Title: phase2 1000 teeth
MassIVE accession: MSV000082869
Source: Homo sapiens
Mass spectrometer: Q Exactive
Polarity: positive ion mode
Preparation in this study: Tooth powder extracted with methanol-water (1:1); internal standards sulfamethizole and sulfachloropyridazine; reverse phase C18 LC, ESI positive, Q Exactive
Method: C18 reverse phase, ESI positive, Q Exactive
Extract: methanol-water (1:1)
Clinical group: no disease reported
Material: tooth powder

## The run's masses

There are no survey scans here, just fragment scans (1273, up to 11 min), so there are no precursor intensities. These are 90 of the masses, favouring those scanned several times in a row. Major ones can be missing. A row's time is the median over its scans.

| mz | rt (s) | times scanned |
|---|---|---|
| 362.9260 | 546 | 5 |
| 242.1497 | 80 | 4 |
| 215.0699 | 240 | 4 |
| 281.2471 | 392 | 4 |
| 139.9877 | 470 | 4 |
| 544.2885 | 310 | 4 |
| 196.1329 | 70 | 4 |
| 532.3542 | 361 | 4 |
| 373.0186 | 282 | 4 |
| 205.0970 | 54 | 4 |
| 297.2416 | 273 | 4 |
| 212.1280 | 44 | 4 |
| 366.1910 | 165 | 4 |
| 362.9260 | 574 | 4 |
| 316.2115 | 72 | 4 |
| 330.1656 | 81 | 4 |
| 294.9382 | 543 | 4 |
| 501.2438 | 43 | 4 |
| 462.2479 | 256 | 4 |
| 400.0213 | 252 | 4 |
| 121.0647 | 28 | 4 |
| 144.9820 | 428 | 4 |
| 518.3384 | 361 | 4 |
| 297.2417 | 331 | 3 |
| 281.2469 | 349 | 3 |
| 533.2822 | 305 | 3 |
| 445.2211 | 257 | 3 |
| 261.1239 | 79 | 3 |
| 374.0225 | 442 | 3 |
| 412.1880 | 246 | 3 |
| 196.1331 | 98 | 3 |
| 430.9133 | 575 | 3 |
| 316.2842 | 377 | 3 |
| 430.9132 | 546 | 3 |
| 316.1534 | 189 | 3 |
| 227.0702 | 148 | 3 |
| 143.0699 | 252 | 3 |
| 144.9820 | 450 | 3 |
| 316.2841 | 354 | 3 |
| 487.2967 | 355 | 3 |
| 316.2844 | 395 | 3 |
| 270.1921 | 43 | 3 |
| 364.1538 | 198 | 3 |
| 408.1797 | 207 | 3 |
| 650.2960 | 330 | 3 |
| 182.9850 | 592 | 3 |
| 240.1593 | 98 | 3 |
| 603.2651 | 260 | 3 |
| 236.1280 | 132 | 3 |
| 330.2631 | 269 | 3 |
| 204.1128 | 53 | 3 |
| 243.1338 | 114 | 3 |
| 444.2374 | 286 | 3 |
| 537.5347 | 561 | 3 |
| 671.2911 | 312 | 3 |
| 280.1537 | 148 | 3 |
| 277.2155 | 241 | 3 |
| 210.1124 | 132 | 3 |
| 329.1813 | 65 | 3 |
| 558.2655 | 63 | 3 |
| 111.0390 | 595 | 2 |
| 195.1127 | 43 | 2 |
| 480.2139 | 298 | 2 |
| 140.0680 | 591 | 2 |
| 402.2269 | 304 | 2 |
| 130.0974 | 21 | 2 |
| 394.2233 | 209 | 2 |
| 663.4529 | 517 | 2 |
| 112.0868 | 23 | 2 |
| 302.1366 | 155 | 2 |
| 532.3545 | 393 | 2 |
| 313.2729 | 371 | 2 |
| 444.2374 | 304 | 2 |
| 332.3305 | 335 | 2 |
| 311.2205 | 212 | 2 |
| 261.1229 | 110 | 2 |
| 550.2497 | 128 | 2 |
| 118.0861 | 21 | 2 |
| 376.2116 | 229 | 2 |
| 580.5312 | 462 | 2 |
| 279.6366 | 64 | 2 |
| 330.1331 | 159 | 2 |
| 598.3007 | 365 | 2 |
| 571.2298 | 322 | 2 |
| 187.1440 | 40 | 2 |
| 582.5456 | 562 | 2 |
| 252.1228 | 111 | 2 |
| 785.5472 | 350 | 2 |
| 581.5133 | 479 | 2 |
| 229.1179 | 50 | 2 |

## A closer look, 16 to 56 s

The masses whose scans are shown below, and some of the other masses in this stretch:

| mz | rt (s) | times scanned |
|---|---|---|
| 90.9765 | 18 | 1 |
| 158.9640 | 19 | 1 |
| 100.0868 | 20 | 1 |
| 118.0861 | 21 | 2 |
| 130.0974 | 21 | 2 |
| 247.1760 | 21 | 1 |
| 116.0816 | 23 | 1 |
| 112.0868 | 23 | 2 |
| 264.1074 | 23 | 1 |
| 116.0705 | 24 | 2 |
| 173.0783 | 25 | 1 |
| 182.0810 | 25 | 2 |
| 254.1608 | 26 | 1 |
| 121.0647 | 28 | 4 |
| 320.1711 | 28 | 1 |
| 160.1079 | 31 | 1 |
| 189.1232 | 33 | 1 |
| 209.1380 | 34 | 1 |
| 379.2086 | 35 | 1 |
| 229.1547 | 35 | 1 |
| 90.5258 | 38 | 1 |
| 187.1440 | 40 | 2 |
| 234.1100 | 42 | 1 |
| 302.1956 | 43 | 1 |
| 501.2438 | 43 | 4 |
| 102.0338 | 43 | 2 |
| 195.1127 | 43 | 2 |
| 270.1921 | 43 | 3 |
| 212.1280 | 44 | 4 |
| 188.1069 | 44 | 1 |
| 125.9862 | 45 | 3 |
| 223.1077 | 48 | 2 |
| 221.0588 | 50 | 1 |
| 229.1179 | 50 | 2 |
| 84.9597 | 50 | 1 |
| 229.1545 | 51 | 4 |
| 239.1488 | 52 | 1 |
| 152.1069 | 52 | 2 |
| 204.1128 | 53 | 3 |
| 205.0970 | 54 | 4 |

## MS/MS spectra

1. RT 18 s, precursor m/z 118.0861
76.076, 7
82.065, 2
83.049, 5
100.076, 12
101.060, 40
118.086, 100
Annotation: The ion is C5H12NO2+.
Fragment ions: 118.086 C5H12NO2+ precursor | 101.060 C5H9O2+ (NH3 lost) | 100.076 C5H10NO+ (H2O lost) | 83.049 C5H7O+ (H2O + NH3 lost) | 82.065 C5H8N+ (2 H2O lost) | 76.076 C3H10NO+ (C2H2O lost)

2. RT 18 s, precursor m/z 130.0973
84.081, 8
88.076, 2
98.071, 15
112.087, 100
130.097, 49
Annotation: The ion is C5H12N3O+.
Fragment ions: 130.097 C5H12N3O+ precursor | 112.087 C5H10N3+ (H2O lost) | 98.071 C4H8N3+ (CH4O lost)

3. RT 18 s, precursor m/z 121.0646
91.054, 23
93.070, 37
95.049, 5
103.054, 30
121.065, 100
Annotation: The ion is C8H9O+.
Fragment ions: 121.065 C8H9O+ precursor | 103.054 C8H7+ (H2O lost) | 95.049 C6H7O+ (C2H2 lost) | 93.070 C7H9+ (CO lost) | 91.054 C7H7+ (CH2O lost)

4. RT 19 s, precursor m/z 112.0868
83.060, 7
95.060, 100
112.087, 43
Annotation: [M+H]+ of C5H9N3: Histamine, NCCc1c[nH]cn1. Likely class: Organonitrogen compounds.
Candidates for C5H9N3 [M+H]+, with the chance of each: Histamine, NCCc1c[nH]cn1, p=97% | not listed, p=3%
Fragment ions: 112.087 C5H10N3+ precursor | 95.060 C5H7N2+ (NH3 lost) | 83.060 C4H7N2+ (CH3N lost)

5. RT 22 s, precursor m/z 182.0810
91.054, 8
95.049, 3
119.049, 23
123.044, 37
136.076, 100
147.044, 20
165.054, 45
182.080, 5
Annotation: [M+H]+ of Tyrosine (C9H11NO3); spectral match. NC(Cc1ccc(O)cc1)C(=O)O. Compound class: Carboxylic acids and derivatives.
Fragment ions: 182.080 C9H12NO3+ precursor | 165.054 C9H9O3+ (NH3 lost) | 147.044 C9H7O2+ (H2O + NH3 lost) | 136.076 C8H10NO+ (CH2O2 lost) | 123.044 C7H7O2+ (C2H5NO lost) | 119.049 C8H7O+ (CH5NO2 lost) | 95.049 C6H7O+ (C3H5NO2 lost) | 91.054 C7H7+ (C2H5NO3 lost)

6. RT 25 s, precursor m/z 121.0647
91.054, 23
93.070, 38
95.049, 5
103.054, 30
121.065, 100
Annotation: The ion is C8H9O+.
Fragment ions: 121.065 C8H9O+ precursor | 103.054 C8H7+ (H2O lost) | 95.049 C6H7O+ (C2H2 lost) | 93.070 C7H9+ (CO lost) | 91.054 C7H7+ (CH2O lost)

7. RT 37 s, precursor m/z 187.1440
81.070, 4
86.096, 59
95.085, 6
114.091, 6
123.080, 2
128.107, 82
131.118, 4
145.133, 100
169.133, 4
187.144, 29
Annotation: [M+H]+ of C9H18N2O2: N-(5-acetamidopentyl)acetamide, CC(=O)NCCCCCNC(C)=O. Likely class: Carboxylic acids and derivatives.
Candidates for C9H18N2O2 [M+H]+, with the chance of each: N-(5-acetamidopentyl)acetamide, CC(=O)NCCCCCNC(C)=O, p=99% | not listed, p=1%
Fragment ions: 187.144 C9H19N2O2+ precursor | 145.133 C7H17N2O+ (C2H2O lost) | 131.118 C6H15N2O+ (C3H4O lost) | 128.107 C7H14NO+ (piece *CCCCCNC(C)=O) | 114.091 C6H12NO+ (piece *CCCCNC(C)=O) | 95.085 C7H11+ (C2H8N2O2 lost) | 86.096 C5H12N+ (C4H7NO2 lost)

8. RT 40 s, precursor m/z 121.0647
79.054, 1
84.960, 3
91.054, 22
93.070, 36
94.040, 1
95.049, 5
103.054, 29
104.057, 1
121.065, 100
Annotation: The ion is C8H9O+.
Fragment ions: 121.065 C8H9O+ precursor | 103.054 C8H7+ (H2O lost) | 95.049 C6H7O+ (C2H2 lost) | 93.070 C7H9+ (CO lost) | 91.054 C7H7+ (CH2O lost)

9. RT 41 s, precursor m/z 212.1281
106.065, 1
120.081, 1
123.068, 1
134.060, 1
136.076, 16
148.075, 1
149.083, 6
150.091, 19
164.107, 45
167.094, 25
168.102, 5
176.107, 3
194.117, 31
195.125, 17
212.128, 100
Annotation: The ion is C11H18NO3+.
Fragment ions: 212.128 C11H18NO3+ precursor | 195.125 C11H17NO2+• | 194.117 C11H16NO2+ (H2O lost) | 176.107 C11H14NO+ (2 H2O lost) | 168.102 C9H14NO2+ (C2H4O lost) | 167.094 C9H13NO2+• | 164.107 C10H14NO+ (CH4O2 lost) | 150.091 C9H12NO+ (C2H6O2 lost) | 149.083 C9H11NO+• | 136.076 C8H10NO+ (C3H8O2 lost)

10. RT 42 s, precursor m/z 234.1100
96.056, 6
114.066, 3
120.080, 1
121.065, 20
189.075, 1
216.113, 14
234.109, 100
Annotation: Ion formula probably C11H17NNaO3+. Another ion of the same compound would help confirm this.

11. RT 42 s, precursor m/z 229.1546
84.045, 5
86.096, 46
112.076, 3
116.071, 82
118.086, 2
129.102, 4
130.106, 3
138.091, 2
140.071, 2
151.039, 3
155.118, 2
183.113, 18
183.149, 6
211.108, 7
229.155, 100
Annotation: C11H21N2O3+; most likely C11H20N2O3 as [M+H]+. No structure assigned. Likely class: Carboxylic acids and derivatives.
Candidates for C11H20N2O3 [M+H]+, with the chance of each: Leucylproline, CC(C)CC(N)C(=O)N1CCCC1C(=O)O, p=5% | Pro-ile, CCC(C)C(NC(=O)C1CCCN1)C(=O)O, p=4% | H-Ile-Pro-OH, CCC(C)C(N)C(=O)N1CCCC1C(=O)O, p=4% | not listed, p=87%
Fragment ions: 229.155 C11H21N2O3+ precursor | 183.149 C10H19N2O+ (CH2O2 lost) | 183.113 C9H15N2O2+ (C2H6O lost) | 129.102 C6H13N2O+ (C5H8O2 lost) | 116.071 C5H10NO2+ (C6H11NO lost) | 86.096 C5H12N+ (C6H9NO3 lost) | 84.045 C4H6NO+ (C7H15NO2 lost)

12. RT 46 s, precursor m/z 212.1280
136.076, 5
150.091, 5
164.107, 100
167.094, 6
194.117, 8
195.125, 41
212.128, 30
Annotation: C11H18NO3+; most likely C11H17NO3 as [M+H]+. No structure assigned.
Candidates for C11H17NO3 [M+H]+, with the chance of each: N,N-bis(2-hydroxyethyl)-4-methylbenzeneamine oxide, Cc1ccc([N+]([O-])(CCO)CCO)cc1, p=23% | 5-[bis(2-hydroxyethyl)amino]-2-methylphenol, Cc1ccc(N(CCO)CCO)cc1O, p=5% | 2-[N-(2-hydroxyethyl)-3-methoxyanilino]ethanol, COc1cccc(N(CCO)CCO)c1, p=3% | not listed, p=69%
Fragment ions: 212.128 C11H18NO3+ precursor | 195.125 C11H17NO2+• | 194.117 C11H16NO2+ (H2O lost) | 164.107 C10H14NO+ (CH4O2 lost) | 150.091 C9H12NO+ (C2H6O2 lost) | 136.076 C8H10NO+ (C3H8O2 lost)

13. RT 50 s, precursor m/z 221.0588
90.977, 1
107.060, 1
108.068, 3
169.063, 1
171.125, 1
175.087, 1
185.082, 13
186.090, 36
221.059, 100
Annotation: C10H10ClN4+; most likely C10H9ClN4 as [M+H]+. No structure assigned.
Candidates for C10H9ClN4 [M+H]+, with the chance of each: 4-N-(6-chloropyridazin-3-yl)benzene-1,4-diamine, Nc1ccc(Nc2ccc(Cl)nn2)cc1, p=22% | Nc1ccc(Nc2nccc(Cl)n2)cc1 (in silico), p=3% | not listed, p=75%
Fragment ions: 221.059 C10H10ClN4+ precursor | 186.090 C10H10N4+• | 185.082 C10H9N4+ (HCl lost)

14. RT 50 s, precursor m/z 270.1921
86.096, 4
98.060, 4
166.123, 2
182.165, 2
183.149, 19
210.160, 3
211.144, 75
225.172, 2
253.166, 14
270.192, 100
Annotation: C12H24N5O2+; most likely C12H23N5O2 as [M+H]+. No structure assigned. Likely class: Carboxylic acids and derivatives.
Candidates for C12H23N5O2 [M+H]+, with the chance of each: cyclo(L-Leu-Arg), CC(C)CC1NC(=O)C(CCCNC(=N)N)NC1=O, p=44% | CCC(C)C1NC(=O)C(CCCNC(=N)N)NC1=O (in silico), p=7% | not listed, p=49%
Fragment ions: 270.192 C12H24N5O2+ precursor | 253.166 C12H21N4O2+ (NH3 lost) | 211.144 C11H19N2O2+ (CH5N3 lost) | 210.160 C11H20N3O+ (CH4N2O lost) | 183.149 C10H19N2O+ (C2H5N3O lost) | 98.060 C5H8NO+ (C7H16N4O lost) | 86.096 C5H12N+ (C7H12N4O2 lost)

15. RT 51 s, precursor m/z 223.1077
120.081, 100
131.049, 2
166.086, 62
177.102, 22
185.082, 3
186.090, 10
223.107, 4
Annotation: Neutral formula C11H14N2O3 ([M+H]+); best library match Glycyl-L-phenylalanine, SMILES NCC(=O)NC(Cc1ccccc1)C(=O)O.
Fragment ions: 223.107 C11H15N2O3+ precursor | 177.102 C10H13N2O+ (CH2O2 lost) | 166.086 C9H12NO2+ (piece *NC(Cc1ccccc1)C(=O)O) | 131.049 C9H7O+ (C2H8N2O2 lost) | 120.081 C8H10N+ phenylalanine immonium

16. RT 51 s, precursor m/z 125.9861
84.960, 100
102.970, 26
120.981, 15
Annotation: Probably not a sample metabolite as such: calcium adduct ion, CaC3H4NO2+.

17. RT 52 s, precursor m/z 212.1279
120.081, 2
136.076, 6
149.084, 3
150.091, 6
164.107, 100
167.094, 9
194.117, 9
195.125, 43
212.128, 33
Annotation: C11H18NO3+; most likely C11H17NO3 as [M+H]+. No structure assigned.
Candidates for C11H17NO3 [M+H]+, with the chance of each: N,N-bis(2-hydroxyethyl)-4-methylbenzeneamine oxide, Cc1ccc([N+]([O-])(CCO)CCO)cc1, p=23% | 5-[bis(2-hydroxyethyl)amino]-2-methylphenol, Cc1ccc(N(CCO)CCO)cc1O, p=5% | 2-[N-(2-hydroxyethyl)-3-methoxyanilino]ethanol, COc1cccc(N(CCO)CCO)c1, p=3% | not listed, p=69%
Fragment ions: 212.128 C11H18NO3+ precursor | 195.125 C11H17NO2+• | 194.117 C11H16NO2+ (H2O lost) | 164.107 C10H14NO+ (CH4O2 lost) | 150.091 C9H12NO+ (C2H6O2 lost) | 136.076 C8H10NO+ (C3H8O2 lost)

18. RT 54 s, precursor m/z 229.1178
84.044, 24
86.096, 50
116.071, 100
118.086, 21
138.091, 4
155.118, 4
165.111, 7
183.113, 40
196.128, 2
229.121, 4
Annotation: C10H17N2O4+; most likely C10H16N2O4 as [M+H]+. No structure assigned.
Candidates for C10H16N2O4 [M+H]+, with the chance of each: Pyroglutamylvaline, CC(C)C(NC(=O)C1CCC(=O)N1)C(=O)O, p=24% | Hydroxyprolyl-Proline, O=C(O)C1CCCN1C(=O)C1CC(O)CN1, p=3% | CC(C)C(N)C(=O)N1C(=O)CCC1C(=O)O, p=3% | not listed, p=70%
Fragment ions: 183.113 C9H15N2O2+ (CH2O2 lost) | 118.086 C5H12NO2+ (C5H5NO2 lost) | 116.071 C5H10NO2+ (C5H7NO2 lost) | 86.096 C5H12N+ (C5H5NO4 lost) | 84.044 C4H6NO+ (C6H11NO3 lost)

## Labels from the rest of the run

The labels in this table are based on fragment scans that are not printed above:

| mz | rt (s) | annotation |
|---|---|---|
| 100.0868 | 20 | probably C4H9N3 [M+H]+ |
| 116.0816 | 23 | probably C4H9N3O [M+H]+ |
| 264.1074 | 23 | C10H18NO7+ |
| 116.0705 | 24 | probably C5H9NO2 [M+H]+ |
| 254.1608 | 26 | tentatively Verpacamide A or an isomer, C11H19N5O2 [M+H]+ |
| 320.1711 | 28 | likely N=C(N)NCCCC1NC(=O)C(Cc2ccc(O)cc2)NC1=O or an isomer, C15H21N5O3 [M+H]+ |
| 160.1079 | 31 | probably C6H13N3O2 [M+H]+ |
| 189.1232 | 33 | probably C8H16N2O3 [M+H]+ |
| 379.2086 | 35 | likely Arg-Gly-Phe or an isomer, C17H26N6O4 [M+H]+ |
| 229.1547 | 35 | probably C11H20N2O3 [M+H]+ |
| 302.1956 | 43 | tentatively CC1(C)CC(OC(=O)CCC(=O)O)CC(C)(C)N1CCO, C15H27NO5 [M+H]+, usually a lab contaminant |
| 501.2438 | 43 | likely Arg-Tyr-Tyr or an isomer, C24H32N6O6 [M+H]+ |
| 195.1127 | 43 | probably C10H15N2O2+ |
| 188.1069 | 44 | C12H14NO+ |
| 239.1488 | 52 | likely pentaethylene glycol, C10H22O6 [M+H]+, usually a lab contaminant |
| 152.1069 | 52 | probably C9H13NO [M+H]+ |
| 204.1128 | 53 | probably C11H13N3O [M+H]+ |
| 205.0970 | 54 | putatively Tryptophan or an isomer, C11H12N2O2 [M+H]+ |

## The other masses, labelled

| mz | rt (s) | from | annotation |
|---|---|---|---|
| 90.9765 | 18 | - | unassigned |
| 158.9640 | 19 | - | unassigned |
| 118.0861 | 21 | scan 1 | C5H12NO2+ |
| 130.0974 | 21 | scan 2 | C5H12N3O+ |
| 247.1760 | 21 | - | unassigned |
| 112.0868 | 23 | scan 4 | Histamine, C5H9N3 [M+H]+ |
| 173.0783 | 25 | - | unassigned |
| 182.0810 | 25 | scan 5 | putatively Tyrosine, C9H11NO3 [M+H]+ |
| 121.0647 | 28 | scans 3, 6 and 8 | C8H9O+ |
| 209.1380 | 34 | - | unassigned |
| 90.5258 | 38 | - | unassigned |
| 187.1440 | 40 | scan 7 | N-(5-acetamidopentyl)acetamide, C9H18N2O2 [M+H]+ |
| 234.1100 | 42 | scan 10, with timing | probably [M+Na]+ of the molecule that gives 212.1280 (C11H17NO3) |
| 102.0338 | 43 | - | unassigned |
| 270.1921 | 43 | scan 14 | probably C12H23N5O2 [M+H]+ |
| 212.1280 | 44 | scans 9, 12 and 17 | probably C11H17NO3 [M+H]+ |
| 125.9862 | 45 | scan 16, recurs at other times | probably a calcium adduct ion (perhaps background, or a peak's tail) |
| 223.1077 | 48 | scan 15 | putatively Glycyl-L-phenylalanine, C11H14N2O3 [M+H]+ |
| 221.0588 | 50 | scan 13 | probably C10H9ClN4 [M+H]+ |
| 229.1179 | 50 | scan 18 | probably C10H16N2O4 [M+H]+ |
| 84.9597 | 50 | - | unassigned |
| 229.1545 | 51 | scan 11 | probably C11H20N2O3 [M+H]+ |

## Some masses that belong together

- At 44 s, 2 masses probably come from one molecule, C11H17NO3: 212.1280 [M+H]+ and 234.1100 [M+Na]+.